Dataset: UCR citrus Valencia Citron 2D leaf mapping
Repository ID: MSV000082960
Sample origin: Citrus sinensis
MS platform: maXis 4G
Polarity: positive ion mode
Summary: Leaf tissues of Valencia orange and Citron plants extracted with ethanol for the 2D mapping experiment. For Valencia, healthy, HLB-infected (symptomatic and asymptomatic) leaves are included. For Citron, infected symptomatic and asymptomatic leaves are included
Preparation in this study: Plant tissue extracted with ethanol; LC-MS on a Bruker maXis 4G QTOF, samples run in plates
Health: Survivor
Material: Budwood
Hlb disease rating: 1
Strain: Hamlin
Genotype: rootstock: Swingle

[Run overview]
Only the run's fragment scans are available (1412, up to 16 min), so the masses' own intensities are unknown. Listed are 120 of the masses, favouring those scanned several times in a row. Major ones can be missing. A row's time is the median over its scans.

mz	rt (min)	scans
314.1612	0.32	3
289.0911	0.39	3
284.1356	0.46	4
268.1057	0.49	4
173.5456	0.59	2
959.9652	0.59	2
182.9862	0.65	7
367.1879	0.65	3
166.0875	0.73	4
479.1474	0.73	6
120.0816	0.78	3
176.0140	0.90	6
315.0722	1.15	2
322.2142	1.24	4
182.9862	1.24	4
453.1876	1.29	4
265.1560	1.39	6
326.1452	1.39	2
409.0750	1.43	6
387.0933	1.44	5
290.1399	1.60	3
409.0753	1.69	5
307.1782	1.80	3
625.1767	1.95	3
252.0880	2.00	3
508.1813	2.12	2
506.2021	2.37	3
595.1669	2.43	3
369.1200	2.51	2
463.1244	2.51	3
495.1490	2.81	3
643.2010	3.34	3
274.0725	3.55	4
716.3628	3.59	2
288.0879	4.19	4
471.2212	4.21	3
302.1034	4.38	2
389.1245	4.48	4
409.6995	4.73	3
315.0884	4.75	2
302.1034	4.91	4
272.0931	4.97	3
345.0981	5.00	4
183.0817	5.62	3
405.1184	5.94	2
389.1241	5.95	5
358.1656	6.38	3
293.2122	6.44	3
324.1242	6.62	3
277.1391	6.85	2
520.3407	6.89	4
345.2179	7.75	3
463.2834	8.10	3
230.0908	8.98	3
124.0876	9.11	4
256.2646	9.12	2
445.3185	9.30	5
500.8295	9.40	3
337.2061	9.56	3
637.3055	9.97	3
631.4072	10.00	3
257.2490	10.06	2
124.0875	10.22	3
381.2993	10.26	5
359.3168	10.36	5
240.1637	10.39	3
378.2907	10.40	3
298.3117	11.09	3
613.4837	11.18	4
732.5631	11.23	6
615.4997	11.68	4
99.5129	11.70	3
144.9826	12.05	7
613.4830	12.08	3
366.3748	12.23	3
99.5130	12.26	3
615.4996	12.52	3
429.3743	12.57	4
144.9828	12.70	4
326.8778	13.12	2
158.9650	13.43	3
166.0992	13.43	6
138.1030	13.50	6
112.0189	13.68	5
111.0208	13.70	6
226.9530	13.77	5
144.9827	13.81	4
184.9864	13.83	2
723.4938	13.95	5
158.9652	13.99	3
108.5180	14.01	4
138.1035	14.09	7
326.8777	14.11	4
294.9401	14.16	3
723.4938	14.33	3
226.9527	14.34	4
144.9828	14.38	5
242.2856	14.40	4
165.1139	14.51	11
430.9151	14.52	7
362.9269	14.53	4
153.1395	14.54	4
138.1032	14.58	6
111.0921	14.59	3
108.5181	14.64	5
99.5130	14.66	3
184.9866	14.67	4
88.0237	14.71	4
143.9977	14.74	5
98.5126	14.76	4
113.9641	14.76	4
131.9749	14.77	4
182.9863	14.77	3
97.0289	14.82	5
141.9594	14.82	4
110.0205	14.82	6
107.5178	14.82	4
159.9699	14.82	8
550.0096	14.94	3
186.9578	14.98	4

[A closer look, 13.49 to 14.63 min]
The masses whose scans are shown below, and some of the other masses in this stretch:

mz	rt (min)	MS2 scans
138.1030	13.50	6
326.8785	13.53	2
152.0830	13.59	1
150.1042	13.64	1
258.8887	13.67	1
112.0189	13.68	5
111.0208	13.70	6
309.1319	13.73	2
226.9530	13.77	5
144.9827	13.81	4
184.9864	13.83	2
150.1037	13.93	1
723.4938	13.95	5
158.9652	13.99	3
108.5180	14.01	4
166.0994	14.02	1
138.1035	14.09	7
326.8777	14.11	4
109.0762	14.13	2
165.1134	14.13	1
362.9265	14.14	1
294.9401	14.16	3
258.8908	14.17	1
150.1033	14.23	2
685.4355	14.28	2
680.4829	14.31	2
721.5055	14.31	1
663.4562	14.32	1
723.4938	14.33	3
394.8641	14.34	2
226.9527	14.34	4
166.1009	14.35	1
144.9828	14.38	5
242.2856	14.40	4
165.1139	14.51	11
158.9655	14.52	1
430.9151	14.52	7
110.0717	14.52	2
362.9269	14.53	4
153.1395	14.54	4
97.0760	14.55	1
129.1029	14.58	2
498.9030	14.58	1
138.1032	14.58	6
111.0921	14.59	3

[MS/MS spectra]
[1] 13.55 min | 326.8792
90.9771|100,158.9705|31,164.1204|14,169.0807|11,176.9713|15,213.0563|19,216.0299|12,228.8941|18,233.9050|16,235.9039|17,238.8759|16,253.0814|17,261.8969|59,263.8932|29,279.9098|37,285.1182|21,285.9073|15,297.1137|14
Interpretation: Likely inorganic or metal-containing ion. This scan alone may not settle the call.

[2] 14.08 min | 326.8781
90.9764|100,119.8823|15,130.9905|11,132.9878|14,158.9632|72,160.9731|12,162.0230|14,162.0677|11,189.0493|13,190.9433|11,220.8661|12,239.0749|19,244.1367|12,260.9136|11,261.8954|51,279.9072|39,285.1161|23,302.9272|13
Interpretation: Likely inorganic or metal-containing ion. This scan alone may not settle the call.

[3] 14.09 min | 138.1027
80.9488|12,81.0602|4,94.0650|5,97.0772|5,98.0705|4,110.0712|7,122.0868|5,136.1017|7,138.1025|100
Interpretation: Best ion formula, uncertain: C7H12N3+.

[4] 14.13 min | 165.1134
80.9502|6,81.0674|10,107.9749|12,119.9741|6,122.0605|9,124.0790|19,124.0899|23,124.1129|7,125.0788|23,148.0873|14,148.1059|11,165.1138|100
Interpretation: Best ion formula, uncertain: C8H13N4+. This scan alone may not settle the call.

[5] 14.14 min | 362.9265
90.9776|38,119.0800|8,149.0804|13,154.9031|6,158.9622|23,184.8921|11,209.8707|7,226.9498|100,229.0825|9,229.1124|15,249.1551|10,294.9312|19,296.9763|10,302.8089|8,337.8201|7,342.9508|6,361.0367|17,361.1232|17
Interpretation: Likely salt cluster ion. This scan alone may not settle the call.

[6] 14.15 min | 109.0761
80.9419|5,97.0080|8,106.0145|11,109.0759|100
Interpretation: Best ion formula, uncertain: C6H9N2+. May be an in-source fragment.

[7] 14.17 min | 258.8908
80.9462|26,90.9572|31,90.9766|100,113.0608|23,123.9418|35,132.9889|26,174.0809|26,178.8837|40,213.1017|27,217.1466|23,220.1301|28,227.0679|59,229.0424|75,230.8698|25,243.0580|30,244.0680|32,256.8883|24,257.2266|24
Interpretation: Reads as salt cluster ion (CH5O4Cl2Na3K+). This scan alone may not settle the call.

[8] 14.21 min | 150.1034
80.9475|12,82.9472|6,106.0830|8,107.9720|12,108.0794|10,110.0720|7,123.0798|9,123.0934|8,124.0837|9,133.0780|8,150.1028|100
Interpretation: Best ion formula, uncertain: C8H12N3+. This scan alone may not settle the call.

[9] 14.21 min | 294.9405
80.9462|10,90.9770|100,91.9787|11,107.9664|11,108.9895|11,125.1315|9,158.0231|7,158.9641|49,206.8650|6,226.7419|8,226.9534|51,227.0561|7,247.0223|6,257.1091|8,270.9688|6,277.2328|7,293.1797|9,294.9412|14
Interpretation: Likely salt cluster ion.

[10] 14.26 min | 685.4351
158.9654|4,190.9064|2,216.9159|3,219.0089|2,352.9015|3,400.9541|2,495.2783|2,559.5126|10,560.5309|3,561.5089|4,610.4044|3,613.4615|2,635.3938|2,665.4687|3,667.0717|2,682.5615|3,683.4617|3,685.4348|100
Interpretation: Best ion formula, uncertain: C42H63NaO4P+. Another ion of the same compound would help confirm this.

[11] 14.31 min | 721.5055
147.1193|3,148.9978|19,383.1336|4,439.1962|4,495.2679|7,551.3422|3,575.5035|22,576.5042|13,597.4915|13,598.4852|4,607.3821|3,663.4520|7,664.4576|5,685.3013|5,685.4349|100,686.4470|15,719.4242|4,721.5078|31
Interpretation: Best ion formula, uncertain: C44H70N2O4P+. Another ion of the same compound would help confirm this. Some main peaks are unassigned, so the spectrum may be mixed.

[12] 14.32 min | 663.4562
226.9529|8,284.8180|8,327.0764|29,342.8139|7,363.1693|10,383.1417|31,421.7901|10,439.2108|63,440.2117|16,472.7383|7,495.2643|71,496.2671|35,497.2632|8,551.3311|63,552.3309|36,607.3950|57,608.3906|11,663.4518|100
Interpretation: [M+H]+ of C42H63O4P; a weak lead is Tris(2,4-di-tert-butylphenyl)phosphate, CC(C)(C)c1ccc(OP(=O)(Oc2ccc(C(C)(C)C)cc2C(C)(C)C)Oc2ccc(C(C)(C)C)cc2C(C)(C)C)c(C(C)(C)C)c1 or something close to it. This scan alone may not settle the call.
Annotated peaks:
- 663.4518 = precursor
- 607.3950 = C38H56O4P+ (loss of C4H8)
- 551.3311 = C34H48O4P+
- 495.2643 = C30H40O4P+
- 383.1417 = C22H24O4P+
- 363.1693 = C20H28O4P+
- 327.0764 = C18H16O4P+
Ranked candidates for C42H63O4P [M+H]+:
- Tris(2,4-di-tert-butylphenyl)phosphate, CC(C)(C)c1ccc(OP(=O)(Oc2ccc(C(C)(C)C)cc2C(C)(C)C)Oc2ccc(C(C)(C)C)cc2C(C)(C)C)c(C(C)(C)C)c1 28%
- CC(C)(C)c1cc(OP(=O)(Oc2ccc(C(C)(C)C)cc2C(C)(C)C)Oc2ccc(C(C)(C)C)cc2C(C)(C)C)cc(C(C)(C)C)c1 3%
- something else 69%

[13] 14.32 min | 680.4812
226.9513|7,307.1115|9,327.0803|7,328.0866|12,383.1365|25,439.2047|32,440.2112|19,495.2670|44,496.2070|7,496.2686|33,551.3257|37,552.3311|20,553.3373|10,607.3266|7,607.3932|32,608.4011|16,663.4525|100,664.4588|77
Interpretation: Elutes with scan 12, and together they fit one molecule, C42H63O4P, as [M+H]+ there and [M+NH4]+ here. [M+NH4]+ of C42H63O4P, probably Tris(2,4-di-tert-butylphenyl)phosphate, CC(C)(C)c1ccc(OP(=O)(Oc2ccc(C(C)(C)C)cc2C(C)(C)C)Oc2ccc(C(C)(C)C)cc2C(C)(C)C)c(C(C)(C)C)c1. Likely class: Organic phosphoric acids and derivatives.
Annotated peaks:
- 663.4525 = C42H64O4P+ (loss of NH3)
- 607.3932 = C38H56O4P+ (loss of C4H11N)
- 551.3257 = C34H48O4P+
- 495.2670 = C30H40O4P+
- 439.2047 = C26H32O4P+
Ranked candidates for C42H63O4P [M+NH4]+:
- Tris(2,4-di-tert-butylphenyl)phosphate, CC(C)(C)c1ccc(OP(=O)(Oc2ccc(C(C)(C)C)cc2C(C)(C)C)Oc2ccc(C(C)(C)C)cc2C(C)(C)C)c(C(C)(C)C)c1 81%
- something else 19%

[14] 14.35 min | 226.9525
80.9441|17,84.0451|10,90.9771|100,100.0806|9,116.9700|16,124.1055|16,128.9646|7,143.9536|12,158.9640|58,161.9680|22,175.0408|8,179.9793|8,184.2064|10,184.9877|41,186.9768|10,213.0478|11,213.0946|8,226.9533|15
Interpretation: Likely salt cluster ion.

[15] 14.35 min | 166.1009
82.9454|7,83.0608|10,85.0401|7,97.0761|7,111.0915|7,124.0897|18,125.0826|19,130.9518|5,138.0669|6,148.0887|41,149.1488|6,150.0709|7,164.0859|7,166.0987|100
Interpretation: Neutral losses: C2H2O to 124.0897.

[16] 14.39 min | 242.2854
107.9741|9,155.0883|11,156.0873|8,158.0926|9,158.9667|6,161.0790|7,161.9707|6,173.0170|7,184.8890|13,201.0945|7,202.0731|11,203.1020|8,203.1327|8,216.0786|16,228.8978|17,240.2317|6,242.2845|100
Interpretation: Best ion formula, uncertain: C16H36N+. This scan alone may not settle the call.

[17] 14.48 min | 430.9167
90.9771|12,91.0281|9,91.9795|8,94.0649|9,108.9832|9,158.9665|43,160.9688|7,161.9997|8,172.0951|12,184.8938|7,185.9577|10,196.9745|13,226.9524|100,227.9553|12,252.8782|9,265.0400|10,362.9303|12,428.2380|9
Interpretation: Likely salt cluster ion. This scan alone may not settle the call.

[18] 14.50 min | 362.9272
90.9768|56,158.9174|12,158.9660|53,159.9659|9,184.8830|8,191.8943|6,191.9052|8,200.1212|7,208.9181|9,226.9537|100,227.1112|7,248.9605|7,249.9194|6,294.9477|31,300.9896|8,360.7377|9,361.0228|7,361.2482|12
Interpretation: Likely salt cluster ion.

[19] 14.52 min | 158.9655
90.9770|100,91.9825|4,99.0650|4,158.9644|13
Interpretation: Likely salt cluster ion. This scan alone may not settle the call.

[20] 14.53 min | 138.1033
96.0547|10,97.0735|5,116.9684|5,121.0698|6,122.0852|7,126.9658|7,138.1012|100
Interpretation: Ion formula C7H12N3+; adduct and structure open.

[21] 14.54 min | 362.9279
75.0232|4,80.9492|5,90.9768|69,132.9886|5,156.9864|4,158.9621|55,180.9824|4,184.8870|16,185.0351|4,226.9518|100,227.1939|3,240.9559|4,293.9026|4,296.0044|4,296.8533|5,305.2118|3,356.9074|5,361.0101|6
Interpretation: Likely salt cluster ion.

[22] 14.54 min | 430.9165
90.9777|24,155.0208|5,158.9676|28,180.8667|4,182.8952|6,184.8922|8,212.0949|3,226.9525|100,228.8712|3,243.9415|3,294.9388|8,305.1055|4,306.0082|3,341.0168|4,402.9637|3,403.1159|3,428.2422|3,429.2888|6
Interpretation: Likely salt cluster ion.

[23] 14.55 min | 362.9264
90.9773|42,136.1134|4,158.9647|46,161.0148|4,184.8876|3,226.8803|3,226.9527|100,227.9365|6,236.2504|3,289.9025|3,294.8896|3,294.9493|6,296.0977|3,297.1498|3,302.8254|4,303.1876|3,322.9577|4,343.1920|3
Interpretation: Likely salt cluster ion.

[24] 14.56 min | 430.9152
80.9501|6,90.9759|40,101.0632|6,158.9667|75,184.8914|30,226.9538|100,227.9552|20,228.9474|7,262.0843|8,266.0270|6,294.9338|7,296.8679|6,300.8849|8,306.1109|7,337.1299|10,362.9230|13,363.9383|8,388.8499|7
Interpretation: Likely salt cluster ion.

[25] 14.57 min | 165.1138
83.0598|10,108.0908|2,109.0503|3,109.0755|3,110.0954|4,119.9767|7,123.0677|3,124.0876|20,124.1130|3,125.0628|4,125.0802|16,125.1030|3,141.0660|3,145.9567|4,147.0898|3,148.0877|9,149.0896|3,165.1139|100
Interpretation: Best ion formula, uncertain: C8H13N4+.
Annotated peaks:
- 165.1139 = precursor
- 148.0877 = C8H10N3+ (loss of NH3)
- 124.0876 = C6H10N3+ (loss of C2H3N)
- 123.0677 = C5H7N4+ (loss of C3H6)
- 110.0954 = C7H12N+ (loss of CHN3)
- 109.0755 = C6H9N2+ (loss of C2H4N2)
- 109.0503 = C4H5N4+ (loss of C4H8)
- 83.0598 = C4H7N2+ (loss of C4H6N2)

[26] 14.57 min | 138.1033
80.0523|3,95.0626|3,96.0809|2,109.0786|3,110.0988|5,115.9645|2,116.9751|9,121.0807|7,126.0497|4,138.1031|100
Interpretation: Best ion formula, uncertain: C7H12N3+. This scan alone may not settle the call.

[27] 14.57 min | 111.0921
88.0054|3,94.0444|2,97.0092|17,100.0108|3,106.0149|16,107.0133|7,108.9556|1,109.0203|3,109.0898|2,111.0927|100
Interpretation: Best ion formula, uncertain: C6H11N2+.

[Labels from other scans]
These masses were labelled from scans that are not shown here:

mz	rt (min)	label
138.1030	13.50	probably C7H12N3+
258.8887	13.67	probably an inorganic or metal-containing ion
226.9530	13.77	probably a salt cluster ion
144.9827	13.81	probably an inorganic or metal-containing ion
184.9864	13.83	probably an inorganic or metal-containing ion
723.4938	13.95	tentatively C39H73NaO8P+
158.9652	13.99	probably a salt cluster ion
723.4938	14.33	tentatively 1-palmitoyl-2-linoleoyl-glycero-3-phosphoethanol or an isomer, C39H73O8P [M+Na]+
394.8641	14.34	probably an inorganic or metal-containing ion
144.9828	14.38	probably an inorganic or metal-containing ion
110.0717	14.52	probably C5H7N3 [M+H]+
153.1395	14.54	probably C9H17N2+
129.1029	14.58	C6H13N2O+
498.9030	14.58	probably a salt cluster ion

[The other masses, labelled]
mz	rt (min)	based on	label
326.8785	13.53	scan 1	probably an inorganic or metal-containing ion
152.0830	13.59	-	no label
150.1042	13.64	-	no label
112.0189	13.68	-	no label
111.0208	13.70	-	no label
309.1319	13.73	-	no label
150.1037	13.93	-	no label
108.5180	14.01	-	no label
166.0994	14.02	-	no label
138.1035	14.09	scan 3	tentatively C7H12N3+
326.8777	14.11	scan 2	probably an inorganic or metal-containing ion
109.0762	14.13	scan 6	tentatively C6H9N2+
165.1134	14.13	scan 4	tentatively C8H13N4+
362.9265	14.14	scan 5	probably a salt cluster ion
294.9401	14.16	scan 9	probably a salt cluster ion
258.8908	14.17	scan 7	probably a salt cluster ion
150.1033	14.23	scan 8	tentatively C8H12N3+
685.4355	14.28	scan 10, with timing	probably [M+Na]+ of the molecule that gives 680.4829 (likely Tris(2,4-di-tert-butylphenyl)phosphate), usually a lab contaminant
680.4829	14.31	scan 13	likely Tris(2,4-di-tert-butylphenyl)phosphate, C42H63O4P [M+NH4]+, usually a lab contaminant
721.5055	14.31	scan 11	tentatively C44H70N2O4P+ (the spectrum may be mixed)
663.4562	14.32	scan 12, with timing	probably [M+H]+ of the molecule that gives 680.4829 (likely Tris(2,4-di-tert-butylphenyl)phosphate), usually a lab contaminant
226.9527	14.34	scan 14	probably a salt cluster ion
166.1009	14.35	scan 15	no label
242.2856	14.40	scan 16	tentatively C16H36N+
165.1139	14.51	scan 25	tentatively C8H13N4+
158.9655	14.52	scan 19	probably a salt cluster ion
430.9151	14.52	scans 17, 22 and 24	probably a salt cluster ion
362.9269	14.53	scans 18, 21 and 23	probably a salt cluster ion
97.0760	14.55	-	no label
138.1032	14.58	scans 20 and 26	probably C7H12N3+
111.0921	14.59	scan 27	tentatively C6H11N2+

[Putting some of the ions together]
- At 14.31 min, 3 masses probably come from one molecule, likely Tris(2,4-di-tert-butylphenyl)phosphate (C42H63O4P), usually a lab contaminant: 680.4829 [M+NH4]+, 663.4562 [M+H]+ and 685.4355 [M+Na]+.